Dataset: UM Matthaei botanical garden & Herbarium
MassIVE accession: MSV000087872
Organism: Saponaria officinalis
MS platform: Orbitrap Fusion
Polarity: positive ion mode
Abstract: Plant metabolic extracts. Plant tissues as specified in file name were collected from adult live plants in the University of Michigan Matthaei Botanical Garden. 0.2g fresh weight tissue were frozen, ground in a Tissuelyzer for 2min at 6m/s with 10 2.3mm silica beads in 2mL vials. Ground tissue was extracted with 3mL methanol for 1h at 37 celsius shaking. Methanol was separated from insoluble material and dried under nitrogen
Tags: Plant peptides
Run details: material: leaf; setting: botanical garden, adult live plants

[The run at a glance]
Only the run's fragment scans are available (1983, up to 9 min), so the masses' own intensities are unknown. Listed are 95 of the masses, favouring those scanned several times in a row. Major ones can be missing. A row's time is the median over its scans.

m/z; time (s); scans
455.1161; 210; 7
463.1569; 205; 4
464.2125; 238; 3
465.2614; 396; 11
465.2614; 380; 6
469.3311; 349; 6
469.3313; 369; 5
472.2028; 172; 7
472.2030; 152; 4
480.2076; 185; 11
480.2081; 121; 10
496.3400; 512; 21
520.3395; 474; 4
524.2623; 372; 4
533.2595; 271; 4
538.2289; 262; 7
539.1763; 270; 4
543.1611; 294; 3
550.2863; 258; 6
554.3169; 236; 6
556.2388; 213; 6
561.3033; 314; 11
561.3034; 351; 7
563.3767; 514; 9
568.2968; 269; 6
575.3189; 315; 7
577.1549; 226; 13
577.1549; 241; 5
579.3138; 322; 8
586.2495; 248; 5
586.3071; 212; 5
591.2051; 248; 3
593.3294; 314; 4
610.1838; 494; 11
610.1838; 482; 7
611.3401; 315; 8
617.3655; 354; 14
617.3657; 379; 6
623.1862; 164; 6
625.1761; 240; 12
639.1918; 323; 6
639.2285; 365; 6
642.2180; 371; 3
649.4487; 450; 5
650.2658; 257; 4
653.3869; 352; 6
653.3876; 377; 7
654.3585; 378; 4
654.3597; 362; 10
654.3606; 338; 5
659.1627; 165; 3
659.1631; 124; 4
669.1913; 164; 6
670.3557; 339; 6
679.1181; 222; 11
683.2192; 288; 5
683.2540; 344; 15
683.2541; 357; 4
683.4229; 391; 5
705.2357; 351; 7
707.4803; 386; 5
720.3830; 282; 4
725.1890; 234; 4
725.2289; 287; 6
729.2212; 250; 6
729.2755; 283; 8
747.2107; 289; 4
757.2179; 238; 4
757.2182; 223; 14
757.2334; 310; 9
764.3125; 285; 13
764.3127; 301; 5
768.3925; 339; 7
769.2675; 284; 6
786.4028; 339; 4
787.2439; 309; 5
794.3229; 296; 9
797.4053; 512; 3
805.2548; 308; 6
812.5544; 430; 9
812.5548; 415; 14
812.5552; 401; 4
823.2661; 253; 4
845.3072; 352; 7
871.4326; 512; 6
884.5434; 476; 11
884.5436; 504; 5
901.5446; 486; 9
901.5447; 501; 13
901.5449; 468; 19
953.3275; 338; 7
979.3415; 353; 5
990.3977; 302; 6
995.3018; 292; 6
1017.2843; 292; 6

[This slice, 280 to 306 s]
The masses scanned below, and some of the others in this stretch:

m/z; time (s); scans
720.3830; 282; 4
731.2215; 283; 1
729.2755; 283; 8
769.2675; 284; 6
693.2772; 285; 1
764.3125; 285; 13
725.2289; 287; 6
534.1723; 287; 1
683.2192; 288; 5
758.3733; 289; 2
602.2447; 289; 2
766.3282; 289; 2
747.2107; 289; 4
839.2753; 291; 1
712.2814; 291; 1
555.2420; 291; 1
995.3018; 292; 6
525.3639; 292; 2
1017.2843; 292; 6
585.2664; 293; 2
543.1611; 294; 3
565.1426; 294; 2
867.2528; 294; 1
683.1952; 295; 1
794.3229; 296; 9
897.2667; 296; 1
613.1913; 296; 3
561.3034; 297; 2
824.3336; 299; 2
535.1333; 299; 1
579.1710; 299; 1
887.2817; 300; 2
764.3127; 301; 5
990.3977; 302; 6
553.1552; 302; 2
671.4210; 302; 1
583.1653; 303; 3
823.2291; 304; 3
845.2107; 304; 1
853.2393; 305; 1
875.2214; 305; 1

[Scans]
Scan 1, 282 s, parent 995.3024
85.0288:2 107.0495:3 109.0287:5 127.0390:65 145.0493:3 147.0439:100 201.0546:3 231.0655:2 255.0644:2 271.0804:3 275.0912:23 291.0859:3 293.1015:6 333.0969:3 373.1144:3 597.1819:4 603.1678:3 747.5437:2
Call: Best ion formula, uncertain: C45H55O25+. This ion alone may not settle the call. Estimated probability 0.63.
Fragment ions: 109.0287 C6H5O2+ | 147.0439 C9H7O2+ | 275.0912 C15H15O5+ | 293.1015 C15H17O6+

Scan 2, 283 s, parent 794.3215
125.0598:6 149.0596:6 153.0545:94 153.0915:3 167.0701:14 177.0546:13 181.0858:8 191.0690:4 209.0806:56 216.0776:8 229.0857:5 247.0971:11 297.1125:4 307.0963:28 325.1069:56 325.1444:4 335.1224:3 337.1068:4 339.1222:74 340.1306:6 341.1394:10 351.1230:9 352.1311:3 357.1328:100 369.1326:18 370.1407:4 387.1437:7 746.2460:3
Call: [M+NH4]+ of C38H48O17; a weak lead is COc1cc(C(O)C(CO)Oc2c(OC)cc(C3OC(c4cc(OC)c(O)c(OC)c4)C4COCC34)cc2OC)ccc1OC1OC(CO)C(O)C(O)C1O or something close to it. Estimated probability 0.51. Likely class: Lignan glycosides.
Fragment ions: 125.0598 C7H9O2+ | 149.0596 C9H9O2+ | 153.0545 C8H9O3+ | 167.0701 C9H11O3+ | 177.0546 C10H9O3+ | 181.0858 C10H13O3+ | 209.0806 C11H13O4+ | 229.0857 C14H13O3+ | 247.0971 C14H15O4+ | 297.1125 C18H17O4+ | 307.0963 C19H15O4+ | 325.1069 C19H17O5+ | 325.1444 C20H21O4+ | 339.1222 C20H19O5+ | 341.1394 C20H21O5+ | 351.1230 C21H19O5+ | 357.1328 C20H21O6+ | 369.1326 C21H21O6+ | 387.1437 C21H23O7+

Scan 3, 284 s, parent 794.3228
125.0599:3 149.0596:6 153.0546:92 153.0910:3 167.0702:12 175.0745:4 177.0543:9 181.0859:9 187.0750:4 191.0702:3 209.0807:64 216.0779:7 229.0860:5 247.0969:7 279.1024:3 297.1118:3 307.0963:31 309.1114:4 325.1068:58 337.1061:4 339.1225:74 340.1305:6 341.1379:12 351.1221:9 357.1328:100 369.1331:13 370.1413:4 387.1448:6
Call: [M+NH4]+ of C38H48O17; a weak lead is COc1cc(C(O)C(CO)Oc2c(OC)cc(C3OC(c4cc(OC)c(O)c(OC)c4)C4COCC34)cc2OC)ccc1OC1OC(CO)C(O)C(O)C1O or something close to it. Estimated probability 0.51. Likely class: Lignan glycosides.
Fragment ions: 149.0596 C9H9O2+ | 153.0546 C8H9O3+ | 167.0702 C9H11O3+ | 175.0745 C11H11O2+ | 177.0543 C10H9O3+ | 181.0859 C10H13O3+ | 209.0807 C11H13O4+ | 229.0860 C14H13O3+ | 247.0969 C14H15O4+ | 307.0963 C19H15O4+ | 325.1068 C19H17O5+ | 339.1225 C20H19O5+ | 341.1379 C20H21O5+ | 351.1221 C21H19O5+ | 357.1328 C20H21O6+ | 369.1331 C21H21O6+ | 387.1448 C21H23O7+

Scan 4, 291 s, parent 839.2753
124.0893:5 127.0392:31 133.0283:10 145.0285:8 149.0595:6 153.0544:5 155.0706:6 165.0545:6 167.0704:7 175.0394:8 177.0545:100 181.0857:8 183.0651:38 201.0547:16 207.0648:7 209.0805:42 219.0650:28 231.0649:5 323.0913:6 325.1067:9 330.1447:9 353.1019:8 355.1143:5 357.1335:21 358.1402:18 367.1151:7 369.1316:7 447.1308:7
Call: Likely formula C42H46O18 ([M+H]+, ion C42H47O18+). A better scan would help confirm this. Estimated probability 0.73.
Fragment ions: 133.0283 C8H5O2+ | 145.0285 C9H5O2+ | 149.0595 C9H9O2+ | 153.0544 C8H9O3+ | 155.0706 C8H11O3+ | 165.0545 C9H9O3+ | 167.0704 C9H11O3+ | 175.0394 C10H7O3+ | 177.0545 C10H9O3+ | 181.0857 C10H13O3+ | 183.0651 C9H11O4+ | 201.0547 C12H9O3+ | 207.0648 C11H11O4+ | 209.0805 C11H13O4+ | 219.0650 C12H11O4+ | 231.0649 C13H11O4+ | 323.0913 C19H15O5+ | 325.1067 C19H17O5+ | 353.1019 C20H17O6+ | 357.1335 C20H21O6+ | 358.1402 C20H22O6+•

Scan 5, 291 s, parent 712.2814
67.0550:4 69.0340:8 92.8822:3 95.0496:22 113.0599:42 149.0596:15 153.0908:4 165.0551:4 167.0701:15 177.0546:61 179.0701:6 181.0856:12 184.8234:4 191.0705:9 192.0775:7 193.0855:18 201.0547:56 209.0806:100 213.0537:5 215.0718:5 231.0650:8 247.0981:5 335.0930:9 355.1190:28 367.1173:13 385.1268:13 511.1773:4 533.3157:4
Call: Likely formula C33H42O16 ([M+NH4]+, ion C33H46NO16+). Estimated probability 0.81.
Fragment ions: 67.0550 C5H7+ | 69.0340 C4H5O+ | 95.0496 C6H7O+ | 113.0599 C6H9O2+ | 149.0596 C9H9O2+ | 165.0551 C9H9O3+ | 167.0701 C9H11O3+ | 177.0546 C10H9O3+ | 179.0701 C10H11O3+ | 181.0856 C10H13O3+ | 191.0705 C11H11O3+ | 193.0855 C11H13O3+ | 201.0547 C12H9O3+ | 209.0806 C11H13O4+ | 213.0537 C13H9O3+ | 231.0650 C13H11O4+ | 367.1173 C21H19O6+
Candidates for C33H42O16 [M+NH4]+, with the chance of each: Calcaride D, COc1cc(O)c(C(=O)OC(C)CC(=O)O)c(CC(C)OC(=O)CC(C)OC(=O)c2c(O)cc(O)cc2CC(C)OC(=O)CC(O)CO)c1, p=0.13 | COC(=O)CC(C)OC(=O)c1cc(O)c(O)cc1CC(C)OC(=O)CC(C)OC(=O)c1c(O)cc(O)cc1CC(C)OC(=O)CC(O)CO, p=0.05 | something else, p=0.82

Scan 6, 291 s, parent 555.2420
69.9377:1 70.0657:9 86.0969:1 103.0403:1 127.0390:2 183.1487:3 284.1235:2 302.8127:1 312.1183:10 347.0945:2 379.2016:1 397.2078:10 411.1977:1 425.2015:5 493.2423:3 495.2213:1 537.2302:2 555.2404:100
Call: Low-mass fragments fit 86.0969 C5H12N+.

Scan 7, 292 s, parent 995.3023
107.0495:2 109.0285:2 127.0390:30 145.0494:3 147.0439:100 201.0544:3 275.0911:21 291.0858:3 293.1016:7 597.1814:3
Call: Best ion formula, uncertain: C45H55O25+. This ion alone may not settle the call. Estimated probability 0.63.
Fragment ions: 147.0439 C9H7O2+ | 275.0911 C15H15O5+ | 293.1016 C15H17O6+

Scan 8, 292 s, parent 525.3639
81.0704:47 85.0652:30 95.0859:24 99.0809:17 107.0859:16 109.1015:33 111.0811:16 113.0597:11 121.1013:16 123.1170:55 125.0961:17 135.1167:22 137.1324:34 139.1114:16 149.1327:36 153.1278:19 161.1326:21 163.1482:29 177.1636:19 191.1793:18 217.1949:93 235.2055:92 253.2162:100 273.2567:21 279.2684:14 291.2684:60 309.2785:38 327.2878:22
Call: Likely formula C26H52O10 ([M+H]+, ion C26H53O10+). A better scan would help confirm this. Estimated probability 0.77.
Fragment ions: 81.0704 C6H9+ | 85.0652 C5H9O+ | 95.0859 C7H11+ | 99.0809 C6H11O+ | 107.0859 C8H11+ | 109.1015 C8H13+ | 111.0811 C7H11O+ | 113.0597 C6H9O2+ | 121.1013 C9H13+ | 123.1170 C9H15+ | 125.0961 C8H13O+ | 135.1167 C10H15+ | 137.1324 C10H17+ | 139.1114 C9H15O+ | 149.1327 C11H17+ | 153.1278 C10H17O+ | 161.1326 C12H17+ | 163.1482 C12H19+ | 177.1636 C13H21+ | 191.1793 C14H23+ | 217.1949 C16H25+ | 235.2055 C16H27O+ | 253.2162 C16H29O2+ | 279.2684 C19H35O+

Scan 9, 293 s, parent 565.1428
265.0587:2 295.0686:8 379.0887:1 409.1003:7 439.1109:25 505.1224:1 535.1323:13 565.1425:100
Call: Losses from the precursor: CH2O to 535.1323. Formula candidates: C26H26N2NaO11+, score 0.49.

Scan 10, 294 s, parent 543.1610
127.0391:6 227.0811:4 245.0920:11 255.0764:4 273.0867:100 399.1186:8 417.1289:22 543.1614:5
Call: Formula candidates: C26H27N2O11+, score 0.51. If C26H27N2O11+: assigned ions: 417.1289 C20H21N2O8+, 399.1186 C20H19N2O7+, 273.0867 C14H13N2O4+, 245.0920 C13H13N2O3+.

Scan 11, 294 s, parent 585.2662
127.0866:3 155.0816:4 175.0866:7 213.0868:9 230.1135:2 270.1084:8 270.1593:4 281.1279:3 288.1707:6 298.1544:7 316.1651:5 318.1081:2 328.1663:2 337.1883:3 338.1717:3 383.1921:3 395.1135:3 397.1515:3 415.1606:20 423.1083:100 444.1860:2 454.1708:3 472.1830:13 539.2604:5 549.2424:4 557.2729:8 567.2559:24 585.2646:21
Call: Likely formula C28H36N6O8 ([M+H]+, ion C28H37N6O8+). Estimated probability 0.96. Likely class: Peptidomimetics.
Fragment ions: 175.0866 C10H11N2O+ | 213.0868 C9H13N2O4+ | 270.1084 C11H16N3O5+ | 270.1593 C16H20N3O+ | 288.1707 C16H22N3O2+ | 298.1544 C17H20N3O2+ | 316.1651 C17H22N3O3+ | 415.1606 C20H23N4O6+ | 423.1083 C23H19O8+ | 472.1830 C22H26N5O7+ | 539.2604 C27H35N6O6+ | 557.2729 C27H37N6O7+ | 567.2559 C28H35N6O7+ | 585.2646 precursor

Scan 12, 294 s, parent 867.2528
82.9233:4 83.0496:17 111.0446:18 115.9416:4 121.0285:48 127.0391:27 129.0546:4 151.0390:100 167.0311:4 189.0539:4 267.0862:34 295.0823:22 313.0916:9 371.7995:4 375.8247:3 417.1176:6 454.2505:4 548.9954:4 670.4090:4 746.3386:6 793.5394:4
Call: Low-mass fragments fit 111.0446 C6H7O2+, 83.0496 C5H7O+.

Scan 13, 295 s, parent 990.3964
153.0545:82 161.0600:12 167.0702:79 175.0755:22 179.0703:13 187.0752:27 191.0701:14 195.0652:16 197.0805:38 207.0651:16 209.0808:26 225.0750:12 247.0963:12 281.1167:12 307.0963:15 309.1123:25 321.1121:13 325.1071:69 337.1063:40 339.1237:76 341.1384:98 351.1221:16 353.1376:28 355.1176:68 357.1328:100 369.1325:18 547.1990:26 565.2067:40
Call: Likely formula C48H60O21 ([M+NH4]+, ion C48H64NO21+). A better scan would help confirm this. Estimated probability 0.82.
Fragment ions: 153.0545 C8H9O3+ | 161.0600 C10H9O2+ | 167.0702 C9H11O3+ | 175.0755 C11H11O2+ | 179.0703 C10H11O3+ | 187.0752 C12H11O2+ | 191.0701 C11H11O3+ | 195.0652 C10H11O4+ | 197.0805 C10H13O4+ | 207.0651 C11H11O4+ | 209.0808 C11H13O4+ | 225.0750 C11H13O5+ | 247.0963 C14H15O4+ | 281.1167 C18H17O3+ | 307.0963 C19H15O4+ | 309.1123 C19H17O4+ | 321.1121 C20H17O4+ | 325.1071 C19H17O5+ | 337.1063 C20H17O5+ | 339.1237 C20H19O5+ | 341.1384 C20H21O5+ | 351.1221 C21H19O5+ | 353.1376 C21H21O5+ | 355.1176 C20H19O6+ | 357.1328 C20H21O6+ | 369.1325 C21H21O6+ | 565.2067 C31H33O10+

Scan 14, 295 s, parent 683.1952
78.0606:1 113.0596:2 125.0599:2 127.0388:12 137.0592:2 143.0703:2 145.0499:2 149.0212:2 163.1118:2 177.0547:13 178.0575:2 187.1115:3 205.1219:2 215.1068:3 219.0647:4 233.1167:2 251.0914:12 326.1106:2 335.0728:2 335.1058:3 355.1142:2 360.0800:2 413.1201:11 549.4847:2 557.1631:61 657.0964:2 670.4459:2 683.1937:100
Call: Formula candidates: C32H36NaO15+, score 0.42.

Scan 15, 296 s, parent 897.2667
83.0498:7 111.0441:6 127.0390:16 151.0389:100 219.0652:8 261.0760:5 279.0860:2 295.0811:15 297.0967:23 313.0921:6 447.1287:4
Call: Low-mass fragments fit 111.0441 C6H7O2+.

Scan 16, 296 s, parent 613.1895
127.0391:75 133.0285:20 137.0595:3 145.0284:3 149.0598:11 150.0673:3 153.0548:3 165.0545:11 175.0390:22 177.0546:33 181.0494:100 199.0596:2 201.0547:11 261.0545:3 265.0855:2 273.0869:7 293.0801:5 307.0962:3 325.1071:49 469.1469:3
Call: Formula candidates: C29H34NaO13+, score 0.31.

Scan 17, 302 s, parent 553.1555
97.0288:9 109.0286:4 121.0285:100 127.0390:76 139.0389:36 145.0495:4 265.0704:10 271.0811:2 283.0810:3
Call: Composition C25H29O14+; not identified further. Estimated probability 1.00.
Fragment ions: 97.0288 C5H5O2+ | 109.0286 C6H5O2+ | 121.0285 C7H5O2+ | 139.0389 C7H7O3+ | 145.0495 C6H9O4+ | 265.0704 C13H13O6+

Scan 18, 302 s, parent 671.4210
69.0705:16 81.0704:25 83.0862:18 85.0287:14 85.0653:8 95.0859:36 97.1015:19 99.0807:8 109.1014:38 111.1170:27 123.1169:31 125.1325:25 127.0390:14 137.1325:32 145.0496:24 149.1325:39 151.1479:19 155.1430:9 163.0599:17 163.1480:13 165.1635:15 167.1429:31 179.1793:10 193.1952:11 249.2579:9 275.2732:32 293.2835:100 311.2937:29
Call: Likely formula C32H62O14 ([M+H]+, ion C32H63O14+). Estimated probability 0.96.
Fragment ions: 69.0705 C5H9+ | 81.0704 C6H9+ | 83.0862 C6H11+ | 85.0287 C4H5O2+ | 85.0653 C5H9O+ | 95.0859 C7H11+ | 97.1015 C7H13+ | 99.0807 C6H11O+ | 109.1014 C8H13+ | 111.1170 C8H15+ | 123.1169 C9H15+ | 125.1325 C9H17+ | 137.1325 C10H17+ | 145.0496 C6H9O4+ | 149.1325 C11H17+ | 151.1479 C11H19+ | 155.1430 C10H19O+ | 163.0599 C6H11O5+ | 163.1480 C12H19+ | 165.1635 C12H21+ | 167.1429 C11H19O+ | 179.1793 C13H23+ | 193.1952 C14H25+ | 249.2579 C18H33+ | 275.2732 C20H35+ | 293.2835 C20H37O+ | 311.2937 C20H39O2+

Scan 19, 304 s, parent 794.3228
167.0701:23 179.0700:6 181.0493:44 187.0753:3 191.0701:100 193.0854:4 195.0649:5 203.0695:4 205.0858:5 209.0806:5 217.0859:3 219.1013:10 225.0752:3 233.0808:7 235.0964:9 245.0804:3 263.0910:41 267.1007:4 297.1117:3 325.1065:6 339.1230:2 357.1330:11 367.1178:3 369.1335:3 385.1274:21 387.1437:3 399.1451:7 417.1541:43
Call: Likely formula C38H48O17 ([M+NH4]+, ion C38H52NO17+). Estimated probability 0.94. Likely class: Lignan glycosides.
Fragment ions: 167.0701 C9H11O3+ | 179.0700 C10H11O3+ | 181.0493 C9H9O4+ | 191.0701 C11H11O3+ | 195.0649 C10H11O4+ | 203.0695 C12H11O3+ | 205.0858 C12H13O3+ | 209.0806 C11H13O4+ | 219.1013 C13H15O3+ | 233.0808 C13H13O4+ | 235.0964 C13H15O4+ | 263.0910 C14H15O5+ | 325.1065 C19H17O5+ | 357.1330 C20H21O6+ | 385.1274 C21H21O7+ | 399.1451 C22H23O7+ | 417.1541 C22H25O8+

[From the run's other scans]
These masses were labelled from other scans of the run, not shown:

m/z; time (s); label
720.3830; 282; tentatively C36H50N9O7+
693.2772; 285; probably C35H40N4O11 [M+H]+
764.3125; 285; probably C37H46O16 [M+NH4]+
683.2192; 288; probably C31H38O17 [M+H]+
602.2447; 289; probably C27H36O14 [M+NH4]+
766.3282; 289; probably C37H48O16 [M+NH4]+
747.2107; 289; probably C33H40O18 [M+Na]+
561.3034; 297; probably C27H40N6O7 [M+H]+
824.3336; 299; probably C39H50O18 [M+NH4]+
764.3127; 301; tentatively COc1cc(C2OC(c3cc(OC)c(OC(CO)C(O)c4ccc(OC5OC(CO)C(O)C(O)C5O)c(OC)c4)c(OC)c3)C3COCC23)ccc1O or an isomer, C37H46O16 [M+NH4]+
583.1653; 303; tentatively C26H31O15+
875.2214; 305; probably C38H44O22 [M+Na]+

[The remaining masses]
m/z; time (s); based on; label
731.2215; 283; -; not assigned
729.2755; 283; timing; probably [M+H-H2O]+ of the molecule that gives 764.3125 (C37H46O16)
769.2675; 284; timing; probably [M+Na]+ of the molecule that gives 764.3125 (C37H46O16)
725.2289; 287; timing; probably [M+H]+ of the molecule that gives 747.2107 (C33H40O18)
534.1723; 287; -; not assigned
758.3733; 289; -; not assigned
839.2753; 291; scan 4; probably C42H46O18 [M+H]+
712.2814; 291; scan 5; probably C33H42O16 [M+NH4]+
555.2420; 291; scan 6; not assigned
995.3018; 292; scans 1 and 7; tentatively C45H55O25+
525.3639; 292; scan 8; probably C26H52O10 [M+H]+
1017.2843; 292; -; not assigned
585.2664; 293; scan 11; probably C28H36N6O8 [M+H]+
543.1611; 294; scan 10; not assigned
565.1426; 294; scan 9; not assigned
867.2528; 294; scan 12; not assigned
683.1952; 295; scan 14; not assigned
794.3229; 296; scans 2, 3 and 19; tentatively COc1cc(C(O)C(CO)Oc2c(OC)cc(C3OC(c4cc(OC)c(O)c(OC)c4)C4COCC34)cc2OC)ccc1OC1OC(CO)C(O)C(O)C1O or an isomer, C38H48O17 [M+NH4]+
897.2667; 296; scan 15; not assigned
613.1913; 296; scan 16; not assigned
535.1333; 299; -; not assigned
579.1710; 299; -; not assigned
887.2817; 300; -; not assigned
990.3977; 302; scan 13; probably C48H60O21 [M+NH4]+
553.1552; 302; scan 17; C25H29O14+
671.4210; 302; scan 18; probably C32H62O14 [M+H]+
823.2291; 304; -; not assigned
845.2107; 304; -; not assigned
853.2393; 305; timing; probably [M+H]+ of the molecule that gives 875.2214 (C38H44O22)

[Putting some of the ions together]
- At 285 s, 3 masses probably come from one molecule, C37H46O16: 764.3125 [M+NH4]+, 769.2675 [M+Na]+ and 729.2755 [M+H-H2O]+.
- At 289 s, 2 masses probably come from one molecule, C33H40O18: 747.2107 [M+Na]+ and 725.2289 [M+H]+.
- At 305 s, 2 masses probably come from one molecule, C38H44O22: 875.2214 [M+Na]+ and 853.2393 [M+H]+.